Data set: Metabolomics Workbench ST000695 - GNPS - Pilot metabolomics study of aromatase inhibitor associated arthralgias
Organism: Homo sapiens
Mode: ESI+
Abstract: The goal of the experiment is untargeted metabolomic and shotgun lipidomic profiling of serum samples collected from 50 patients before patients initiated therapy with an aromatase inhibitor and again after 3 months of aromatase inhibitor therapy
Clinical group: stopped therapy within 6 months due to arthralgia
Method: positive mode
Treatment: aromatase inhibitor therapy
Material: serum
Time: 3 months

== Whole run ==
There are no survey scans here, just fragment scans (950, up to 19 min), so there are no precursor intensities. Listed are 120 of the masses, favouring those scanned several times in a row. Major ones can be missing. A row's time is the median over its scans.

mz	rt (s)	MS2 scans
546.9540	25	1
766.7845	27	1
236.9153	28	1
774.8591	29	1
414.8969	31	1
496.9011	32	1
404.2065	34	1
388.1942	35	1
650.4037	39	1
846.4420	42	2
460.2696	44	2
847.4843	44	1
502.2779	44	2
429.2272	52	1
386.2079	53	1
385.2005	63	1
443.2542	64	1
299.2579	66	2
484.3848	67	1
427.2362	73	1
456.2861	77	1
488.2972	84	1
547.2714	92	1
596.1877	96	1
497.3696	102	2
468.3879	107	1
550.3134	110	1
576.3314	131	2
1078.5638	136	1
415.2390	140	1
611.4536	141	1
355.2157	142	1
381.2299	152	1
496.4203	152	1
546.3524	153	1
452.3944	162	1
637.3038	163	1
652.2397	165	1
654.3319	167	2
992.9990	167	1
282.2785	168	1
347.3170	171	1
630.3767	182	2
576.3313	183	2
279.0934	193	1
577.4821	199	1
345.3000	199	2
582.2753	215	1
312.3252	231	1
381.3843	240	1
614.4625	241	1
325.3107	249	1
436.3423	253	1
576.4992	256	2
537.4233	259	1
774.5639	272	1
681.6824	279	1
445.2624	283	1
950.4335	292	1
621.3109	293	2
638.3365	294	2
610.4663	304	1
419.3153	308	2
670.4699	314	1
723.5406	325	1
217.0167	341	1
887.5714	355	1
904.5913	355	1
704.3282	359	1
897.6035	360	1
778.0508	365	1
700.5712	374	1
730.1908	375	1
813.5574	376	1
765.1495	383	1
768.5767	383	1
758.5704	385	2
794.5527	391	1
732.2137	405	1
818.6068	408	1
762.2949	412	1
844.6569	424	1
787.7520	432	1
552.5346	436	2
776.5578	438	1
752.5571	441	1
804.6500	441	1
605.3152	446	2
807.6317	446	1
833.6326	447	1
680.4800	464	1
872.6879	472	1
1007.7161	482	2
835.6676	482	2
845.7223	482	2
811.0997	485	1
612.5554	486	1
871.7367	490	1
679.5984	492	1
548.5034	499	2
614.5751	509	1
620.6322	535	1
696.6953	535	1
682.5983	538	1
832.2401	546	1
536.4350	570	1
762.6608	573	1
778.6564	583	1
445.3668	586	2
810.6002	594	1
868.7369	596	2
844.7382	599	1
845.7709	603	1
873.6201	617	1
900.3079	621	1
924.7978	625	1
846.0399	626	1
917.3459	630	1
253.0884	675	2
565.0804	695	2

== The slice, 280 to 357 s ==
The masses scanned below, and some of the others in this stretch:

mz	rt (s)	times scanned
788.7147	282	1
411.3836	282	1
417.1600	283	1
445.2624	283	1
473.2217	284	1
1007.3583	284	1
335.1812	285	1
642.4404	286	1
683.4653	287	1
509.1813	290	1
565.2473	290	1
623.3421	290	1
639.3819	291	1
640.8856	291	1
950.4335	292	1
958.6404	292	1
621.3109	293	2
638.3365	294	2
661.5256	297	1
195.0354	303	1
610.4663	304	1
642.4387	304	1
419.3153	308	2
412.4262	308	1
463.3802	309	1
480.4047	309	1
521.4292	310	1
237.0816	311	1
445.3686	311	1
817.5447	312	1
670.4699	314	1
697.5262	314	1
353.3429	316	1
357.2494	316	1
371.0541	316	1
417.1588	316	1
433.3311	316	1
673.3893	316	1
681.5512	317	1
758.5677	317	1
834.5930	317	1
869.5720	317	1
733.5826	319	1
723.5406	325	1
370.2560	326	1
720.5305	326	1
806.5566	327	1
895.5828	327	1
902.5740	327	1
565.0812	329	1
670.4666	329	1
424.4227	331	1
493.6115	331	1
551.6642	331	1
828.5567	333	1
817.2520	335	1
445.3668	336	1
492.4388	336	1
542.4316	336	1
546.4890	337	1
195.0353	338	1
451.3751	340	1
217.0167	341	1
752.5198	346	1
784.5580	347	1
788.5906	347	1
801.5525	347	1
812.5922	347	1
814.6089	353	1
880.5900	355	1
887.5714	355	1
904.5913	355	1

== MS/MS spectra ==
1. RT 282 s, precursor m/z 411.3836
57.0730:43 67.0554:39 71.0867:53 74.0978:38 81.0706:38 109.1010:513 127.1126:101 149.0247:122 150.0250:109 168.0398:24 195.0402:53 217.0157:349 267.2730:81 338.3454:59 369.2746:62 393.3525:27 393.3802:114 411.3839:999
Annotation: Best ion formula, uncertain: C26H51O3+. This ion alone may not settle the call.

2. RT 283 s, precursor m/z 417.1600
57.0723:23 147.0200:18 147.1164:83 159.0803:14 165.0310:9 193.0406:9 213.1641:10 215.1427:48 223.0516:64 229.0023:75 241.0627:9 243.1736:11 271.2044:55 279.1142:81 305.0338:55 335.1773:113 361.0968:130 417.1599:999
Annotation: [M+H]+ of C19H30O6P2, probably CC(C)(C)c1ccc(OP2OCC3(COP(O)OC3)CO2)c(C(C)(C)C)c1. Class: Benzene and substituted derivatives.
Possible structures for C19H30O6P2 [M+H]+ (probability):
- CC(C)(C)c1ccc(OP2OCC3(COP(O)OC3)CO2)c(C(C)(C)C)c1 0.79
- none of these 0.21
Peak assignments:
- 147.0200 = C5H8O3P+
- 147.1164 = C11H15+
- 159.0803 = C11H11O+
- 213.1641 = C16H21+
- 215.1427 = C15H19O+
- 223.0516 = C11H12O3P+
- 229.0023 = C5H11O6P2+ from *OP1OCC2(COP(O)OC2)CO1
- 243.1736 = C17H23O+
- 279.1142 = C15H20O3P+
- 305.0338 = C11H15O6P2+
- 335.1773 = C19H28O3P+ (loss of H3O3P)
- 361.0968 = C15H23O6P2+ (loss of C4H8)
- 417.1599 = C19H31O6P2+ precursor

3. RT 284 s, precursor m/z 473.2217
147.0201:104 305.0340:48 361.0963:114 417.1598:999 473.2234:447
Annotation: Formula candidates: C23H39O6P2+ 0.25. Neutral losses: C4H8 to 417.1598.

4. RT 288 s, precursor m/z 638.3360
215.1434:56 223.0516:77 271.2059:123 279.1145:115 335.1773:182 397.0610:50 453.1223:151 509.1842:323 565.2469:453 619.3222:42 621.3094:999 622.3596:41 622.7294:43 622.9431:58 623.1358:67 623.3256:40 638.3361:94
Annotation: Best ion formula, uncertain: C33H54NO7P2+.
Possible structures for C33H50O7P2 [M+NH4]+ (probability):
- CC(C)(C)c1ccc(OP2OCC3(CO2)COP(=O)(Oc2ccc(C(C)(C)C)cc2C(C)(C)C)OC3)c(C(C)(C)C)c1 0.39
- none of these 0.61
Peak assignments:
- 215.1434 = C15H19O+
- 223.0516 = C11H12O3P+
- 271.2059 = C19H27O+
- 279.1145 = C15H20O3P+
- 397.0610 = C17H19O7P2+
- 453.1223 = C21H27O7P2+
- 509.1842 = C25H35O7P2+
- 565.2469 = C29H43O7P2+ (loss of C4H11N)
- 621.3094 = C33H51O7P2+ (loss of NH3)
- 638.3361 = C33H54NO7P2+ precursor

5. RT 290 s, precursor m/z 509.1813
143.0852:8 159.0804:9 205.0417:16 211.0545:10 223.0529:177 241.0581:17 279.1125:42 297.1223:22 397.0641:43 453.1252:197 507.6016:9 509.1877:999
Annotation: Likely metal adduct ion.

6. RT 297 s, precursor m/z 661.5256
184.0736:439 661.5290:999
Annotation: [M+H]+ of SM 31:1;O2, C36H73N2O6P (rule-based lipid annotation).
Peak assignments:
- 184.0736 = C5H15NO4P+
- 661.5290 = C36H74N2O6P+ precursor

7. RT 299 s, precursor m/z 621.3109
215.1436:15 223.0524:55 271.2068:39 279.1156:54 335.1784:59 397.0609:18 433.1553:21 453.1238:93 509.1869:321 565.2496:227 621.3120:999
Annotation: Likely formula C33H50O7P2 ([M+H]+, ion C33H51O7P2+). Class: Benzene and substituted derivatives.
Peak assignments:
- 215.1436 = C15H19O+
- 223.0524 = C11H12O3P+
- 271.2068 = C19H27O+
- 397.0609 = C17H19O7P2+
- 433.1553 = C19H31O7P2+
- 453.1238 = C21H27O7P2+
- 509.1869 = C25H35O7P2+
- 565.2496 = C29H43O7P2+ (loss of C4H8)
- 621.3120 = C33H51O7P2+ precursor

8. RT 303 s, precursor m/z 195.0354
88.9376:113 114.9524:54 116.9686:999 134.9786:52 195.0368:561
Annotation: Likely inorganic or metal-containing ion.

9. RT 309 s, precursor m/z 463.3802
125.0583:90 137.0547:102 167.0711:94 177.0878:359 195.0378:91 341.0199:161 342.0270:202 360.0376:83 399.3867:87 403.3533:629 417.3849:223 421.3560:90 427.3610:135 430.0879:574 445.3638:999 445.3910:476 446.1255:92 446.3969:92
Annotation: Neutral losses: 2 H2O to 427.3610.

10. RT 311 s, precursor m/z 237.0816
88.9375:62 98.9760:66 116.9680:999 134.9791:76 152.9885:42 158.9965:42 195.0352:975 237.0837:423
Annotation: Likely inorganic or metal-containing ion.

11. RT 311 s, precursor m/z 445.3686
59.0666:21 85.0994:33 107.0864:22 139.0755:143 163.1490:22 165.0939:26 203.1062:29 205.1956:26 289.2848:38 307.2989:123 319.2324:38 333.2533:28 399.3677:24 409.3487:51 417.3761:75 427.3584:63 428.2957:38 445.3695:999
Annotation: Composition C29H49O3+; not identified further.
Peak assignments:
- 107.0864 = C8H11+
- 139.0755 = C8H11O2+
- 163.1490 = C12H19+
- 203.1062 = C13H15O2+
- 205.1956 = C15H25+
- 307.2989 = C21H39O+
- 409.3487 = C29H45O+ (loss of 2 H2O)
- 427.3584 = C29H47O2+ (loss of H2O)
- 445.3695 = C29H49O3+ precursor

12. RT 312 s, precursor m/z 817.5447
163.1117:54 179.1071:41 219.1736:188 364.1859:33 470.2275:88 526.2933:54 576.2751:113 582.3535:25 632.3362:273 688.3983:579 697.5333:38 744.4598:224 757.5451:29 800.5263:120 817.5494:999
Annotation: Best ion formula, uncertain: C48H73N4O7+. A better scan would help confirm this.
Peak assignments:
- 163.1117 = C11H15O+
- 179.1071 = C11H15O2+
- 219.1736 = C15H23O+
- 364.1859 = C18H26N3O5+
- 470.2275 = C25H32N3O6+
- 632.3362 = C36H46N3O7+
- 688.3983 = C40H54N3O7+
- 697.5333 = C46H69N2O3+
- 744.4598 = C44H62N3O7+ (loss of C4H11N)
- 817.5494 = C48H73N4O7+ precursor

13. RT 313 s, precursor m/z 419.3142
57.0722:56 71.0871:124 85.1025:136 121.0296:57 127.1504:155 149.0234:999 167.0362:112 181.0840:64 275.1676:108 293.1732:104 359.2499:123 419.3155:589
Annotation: Tentatively Diisononyl phthalate, CC(C)CCCCCCOC(=O)c1ccccc1C(=O)OCCCCCCC(C)C or a related isomer (C26H42O4, [M+H]+). The call may need more than this one scan.
Possible structures for C26H42O4 [M+H]+ (probability):
- Diisononyl phthalate, CC(C)CCCCCCOC(=O)c1ccccc1C(=O)OCCCCCCC(C)C 0.40
- Bis(3,5,5-trimethylhexyl) phthalate, CC(CCOC(=O)c1ccccc1C(=O)OCCC(C)CC(C)(C)C)CC(C)(C)C 0.06
- none of these 0.54
Peak assignments:
- 149.0234 = C8H5O3+
- 293.1732 = C17H25O4+
- 419.3155 = C26H43O4+ precursor

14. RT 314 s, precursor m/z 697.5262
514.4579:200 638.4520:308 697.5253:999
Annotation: Lipid SM 32:1;O2 (C37H75N2O6P, [M+Na]+); chains and positions are not fixed.
Peak assignments:
- 638.4520 = C34H66NNaO6P+ (loss of C3H9N)
- 697.5253 = C37H75N2NaO6P+ precursor

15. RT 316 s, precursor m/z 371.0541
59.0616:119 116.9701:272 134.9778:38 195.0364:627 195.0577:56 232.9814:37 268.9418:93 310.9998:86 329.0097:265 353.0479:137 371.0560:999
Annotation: Likely metal adduct ion. A better scan would help confirm this.

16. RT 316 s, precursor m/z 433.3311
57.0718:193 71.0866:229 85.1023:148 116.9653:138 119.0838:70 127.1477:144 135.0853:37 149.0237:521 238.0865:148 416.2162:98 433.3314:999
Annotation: Likely formula C27H44O4 ([M+H]+, ion C27H45O4+). Class: Benzene and substituted derivatives.
Peak assignments:
- 71.0866 = C5H11+
- 127.1477 = C9H19+
- 149.0237 = C8H5O3+
- 433.3314 = C27H45O4+ precursor

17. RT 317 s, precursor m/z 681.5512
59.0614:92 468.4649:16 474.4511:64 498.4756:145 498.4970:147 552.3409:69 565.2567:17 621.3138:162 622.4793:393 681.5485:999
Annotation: Neutral losses: C3H9N to 622.4793. Low-mass fragments fit 59.0614 C2H7N2+.

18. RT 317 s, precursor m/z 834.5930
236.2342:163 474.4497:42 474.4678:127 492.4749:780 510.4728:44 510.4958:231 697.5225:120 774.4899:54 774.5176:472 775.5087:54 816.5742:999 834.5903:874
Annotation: Composition C44H84NO13+; not identified further.

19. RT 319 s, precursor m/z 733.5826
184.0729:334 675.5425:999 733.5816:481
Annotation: Best ion formula, uncertain: C40H82N2O7P+.
Peak assignments:
- 184.0729 = C5H15NO4P+
- 675.5425 = C37H76N2O6P+ (loss of C3H6O)
- 733.5816 = C40H82N2O7P+ precursor

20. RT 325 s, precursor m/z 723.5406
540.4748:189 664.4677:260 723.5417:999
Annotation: Tentatively the lipid SM 34:2;O2 (C39H77N2O6P, [M+Na]+).
Peak assignments:
- 664.4677 = C36H68NNaO6P+ (loss of C3H9N)
- 723.5417 = C39H77N2NaO6P+ precursor

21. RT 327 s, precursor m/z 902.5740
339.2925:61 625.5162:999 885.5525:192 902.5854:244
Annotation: Lipid: PI 38:5 (C47H81O13P, [M+NH4]+).
Peak assignments:
- 885.5525 = C47H82O13P+ (loss of NH3)

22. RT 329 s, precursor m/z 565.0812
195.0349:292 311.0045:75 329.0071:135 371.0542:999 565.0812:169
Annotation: Formula candidates: C27H22N2O8PS+ 0.08.

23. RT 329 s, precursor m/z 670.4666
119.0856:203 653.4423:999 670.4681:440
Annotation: Likely formula C40H60O7 ([M+NH4]+, ion C40H64NO7+).
Peak assignments:
- 119.0856 = C9H11+
- 653.4423 = C40H61O7+ (loss of NH3)
- 670.4681 = C40H64NO7+ precursor

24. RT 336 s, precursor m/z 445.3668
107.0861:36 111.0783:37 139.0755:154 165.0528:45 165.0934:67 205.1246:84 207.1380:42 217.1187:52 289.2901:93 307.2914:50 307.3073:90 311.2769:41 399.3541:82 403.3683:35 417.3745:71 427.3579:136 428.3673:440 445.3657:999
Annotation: Best ion formula, uncertain: C29H49O3+.
Peak assignments:
- 107.0861 = C8H11+
- 139.0755 = C8H11O2+
- 207.1380 = C13H19O2+
- 289.2901 = C21H37+
- 417.3745 = C28H49O2+ (loss of CO)
- 427.3579 = C29H47O2+ (loss of H2O)
- 428.3673 = C29H48O2+•
- 445.3657 = C29H49O3+ precursor

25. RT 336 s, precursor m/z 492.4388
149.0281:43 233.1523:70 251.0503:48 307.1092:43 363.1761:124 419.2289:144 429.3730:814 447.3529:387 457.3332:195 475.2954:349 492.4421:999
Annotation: Best ion formula, uncertain: C31H58NO3+.

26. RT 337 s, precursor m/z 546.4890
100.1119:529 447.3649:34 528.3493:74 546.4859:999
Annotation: Formula candidates: C35H64NO3+ 0.49. Low-mass fragments fit 100.1119 C6H14N+.

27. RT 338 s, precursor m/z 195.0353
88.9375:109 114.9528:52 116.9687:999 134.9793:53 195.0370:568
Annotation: Likely inorganic or metal-containing ion.

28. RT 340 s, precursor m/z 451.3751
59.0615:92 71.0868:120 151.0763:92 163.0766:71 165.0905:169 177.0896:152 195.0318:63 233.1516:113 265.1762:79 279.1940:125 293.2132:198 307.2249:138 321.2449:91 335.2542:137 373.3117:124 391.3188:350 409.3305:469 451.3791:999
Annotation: Best ion formula, uncertain: C28H51O4+. A better scan would help confirm this.
Peak assignments:
- 151.0763 = C9H11O2+
- 165.0905 = C10H13O2+
- 279.1940 = C17H27O3+
- 307.2249 = C19H31O3+
- 373.3117 = C25H41O2+
- 391.3188 = C25H43O3+ (loss of C3H8O)
- 409.3305 = C25H45O4+ (loss of C3H6)
- 451.3791 = C28H51O4+ precursor

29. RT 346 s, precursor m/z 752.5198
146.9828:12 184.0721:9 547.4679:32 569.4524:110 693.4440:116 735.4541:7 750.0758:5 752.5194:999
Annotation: Likely formula C40H76NO8P ([M+Na]+, ion C40H76NNaO8P+). Class: Glycerophospholipids.
Peak assignments:
- 693.4440 = C37H67NaO8P+ (loss of C3H9N)
- 752.5194 = C40H76NNaO8P+ precursor

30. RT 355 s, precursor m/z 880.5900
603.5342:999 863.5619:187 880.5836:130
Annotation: Level 3: PI 36:2 | C45H83O13P | [M+NH4]+.
Peak assignments:
- 603.5342 = C39H71O4+
- 863.5619 = C45H84O13P+ (loss of NH3)
- 880.5836 = C45H87NO13P+ precursor

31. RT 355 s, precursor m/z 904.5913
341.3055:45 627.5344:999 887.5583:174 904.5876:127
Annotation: Likely formula C47H83O13P ([M+NH4]+, ion C47H87NO13P+). Class: Glycerophospholipids.
Peak assignments:
- 341.3055 = C21H41O3+
- 627.5344 = C41H71O4+
- 887.5583 = C47H84O13P+ (loss of NH3)
- 904.5876 = C47H87NO13P+ precursor

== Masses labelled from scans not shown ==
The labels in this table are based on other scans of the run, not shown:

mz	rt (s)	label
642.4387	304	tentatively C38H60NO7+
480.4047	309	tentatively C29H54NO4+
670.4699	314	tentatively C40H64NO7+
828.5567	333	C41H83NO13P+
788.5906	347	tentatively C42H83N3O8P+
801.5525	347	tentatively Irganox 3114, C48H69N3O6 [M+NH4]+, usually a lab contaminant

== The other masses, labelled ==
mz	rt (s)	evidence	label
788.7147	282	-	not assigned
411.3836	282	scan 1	tentatively C26H51O3+
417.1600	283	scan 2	likely CC(C)(C)c1ccc(OP2OCC3(COP(O)OC3)CO2)c(C(C)(C)C)c1, C19H30O6P2 [M+H]+, usually a lab contaminant
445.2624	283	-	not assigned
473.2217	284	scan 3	not assigned
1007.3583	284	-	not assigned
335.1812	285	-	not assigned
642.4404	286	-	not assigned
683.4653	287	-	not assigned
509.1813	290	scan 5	probably a metal adduct ion
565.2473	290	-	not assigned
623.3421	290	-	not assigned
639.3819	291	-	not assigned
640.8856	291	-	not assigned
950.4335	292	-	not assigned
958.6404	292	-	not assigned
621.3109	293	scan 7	probably C33H50O7P2 [M+H]+
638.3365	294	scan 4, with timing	probably [M+NH4]+ of the molecule that gives 621.3109 (C33H50O7P2)
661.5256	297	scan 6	SM 31:1;O2, C36H73N2O6P [M+H]+
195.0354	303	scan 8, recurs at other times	probably an inorganic or metal-containing ion (perhaps background, or a peak's tail)
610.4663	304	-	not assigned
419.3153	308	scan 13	tentatively Diisononyl phthalate or an isomer, C26H42O4 [M+H]+, usually a lab contaminant
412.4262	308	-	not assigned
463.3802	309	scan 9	not assigned
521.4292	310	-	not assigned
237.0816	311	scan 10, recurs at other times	probably an inorganic or metal-containing ion (perhaps background, or a peak's tail)
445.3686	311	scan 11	C29H49O3+
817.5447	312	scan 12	tentatively C48H73N4O7+
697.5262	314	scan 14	SM 32:1;O2, C37H75N2O6P [M+Na]+
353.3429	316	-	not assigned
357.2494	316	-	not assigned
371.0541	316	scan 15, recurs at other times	probably a metal adduct ion (perhaps background, or a peak's tail)
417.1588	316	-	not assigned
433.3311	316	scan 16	probably C27H44O4 [M+H]+
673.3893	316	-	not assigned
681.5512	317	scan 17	not assigned
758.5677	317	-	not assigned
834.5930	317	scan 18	probably C44H84NO13+
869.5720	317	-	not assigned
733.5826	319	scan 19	tentatively C40H82N2O7P+
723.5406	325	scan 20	tentatively SM 34:2;O2, C39H77N2O6P [M+Na]+
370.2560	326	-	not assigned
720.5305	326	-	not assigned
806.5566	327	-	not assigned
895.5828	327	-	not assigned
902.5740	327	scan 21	PI 38:5, C47H81O13P [M+NH4]+
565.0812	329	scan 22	not assigned
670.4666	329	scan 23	probably C40H60O7 [M+NH4]+
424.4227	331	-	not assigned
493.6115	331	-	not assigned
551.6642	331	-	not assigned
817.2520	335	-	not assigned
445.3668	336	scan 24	tentatively C29H49O3+
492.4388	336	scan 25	tentatively C31H58NO3+
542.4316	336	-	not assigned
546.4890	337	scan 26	not assigned
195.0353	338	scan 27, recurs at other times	probably an inorganic or metal-containing ion (perhaps background, or a peak's tail)
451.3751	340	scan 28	tentatively C28H51O4+
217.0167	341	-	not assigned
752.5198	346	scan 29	probably C40H76NO8P [M+Na]+
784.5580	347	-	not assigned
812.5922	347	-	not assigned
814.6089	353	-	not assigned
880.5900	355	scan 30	PI 36:2, C45H83O13P [M+NH4]+
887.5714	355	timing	probably [M+H]+ of the molecule that gives 904.5913 (C47H83O13P)
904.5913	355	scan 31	probably C47H83O13P [M+NH4]+

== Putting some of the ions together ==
- At 293 s, 2 masses probably come from one molecule, C33H50O7P2: 621.3109 [M+H]+ and 638.3365 [M+NH4]+.
- At 355 s, 2 masses probably come from one molecule, C47H83O13P: 904.5913 [M+NH4]+ and 887.5714 [M+H]+.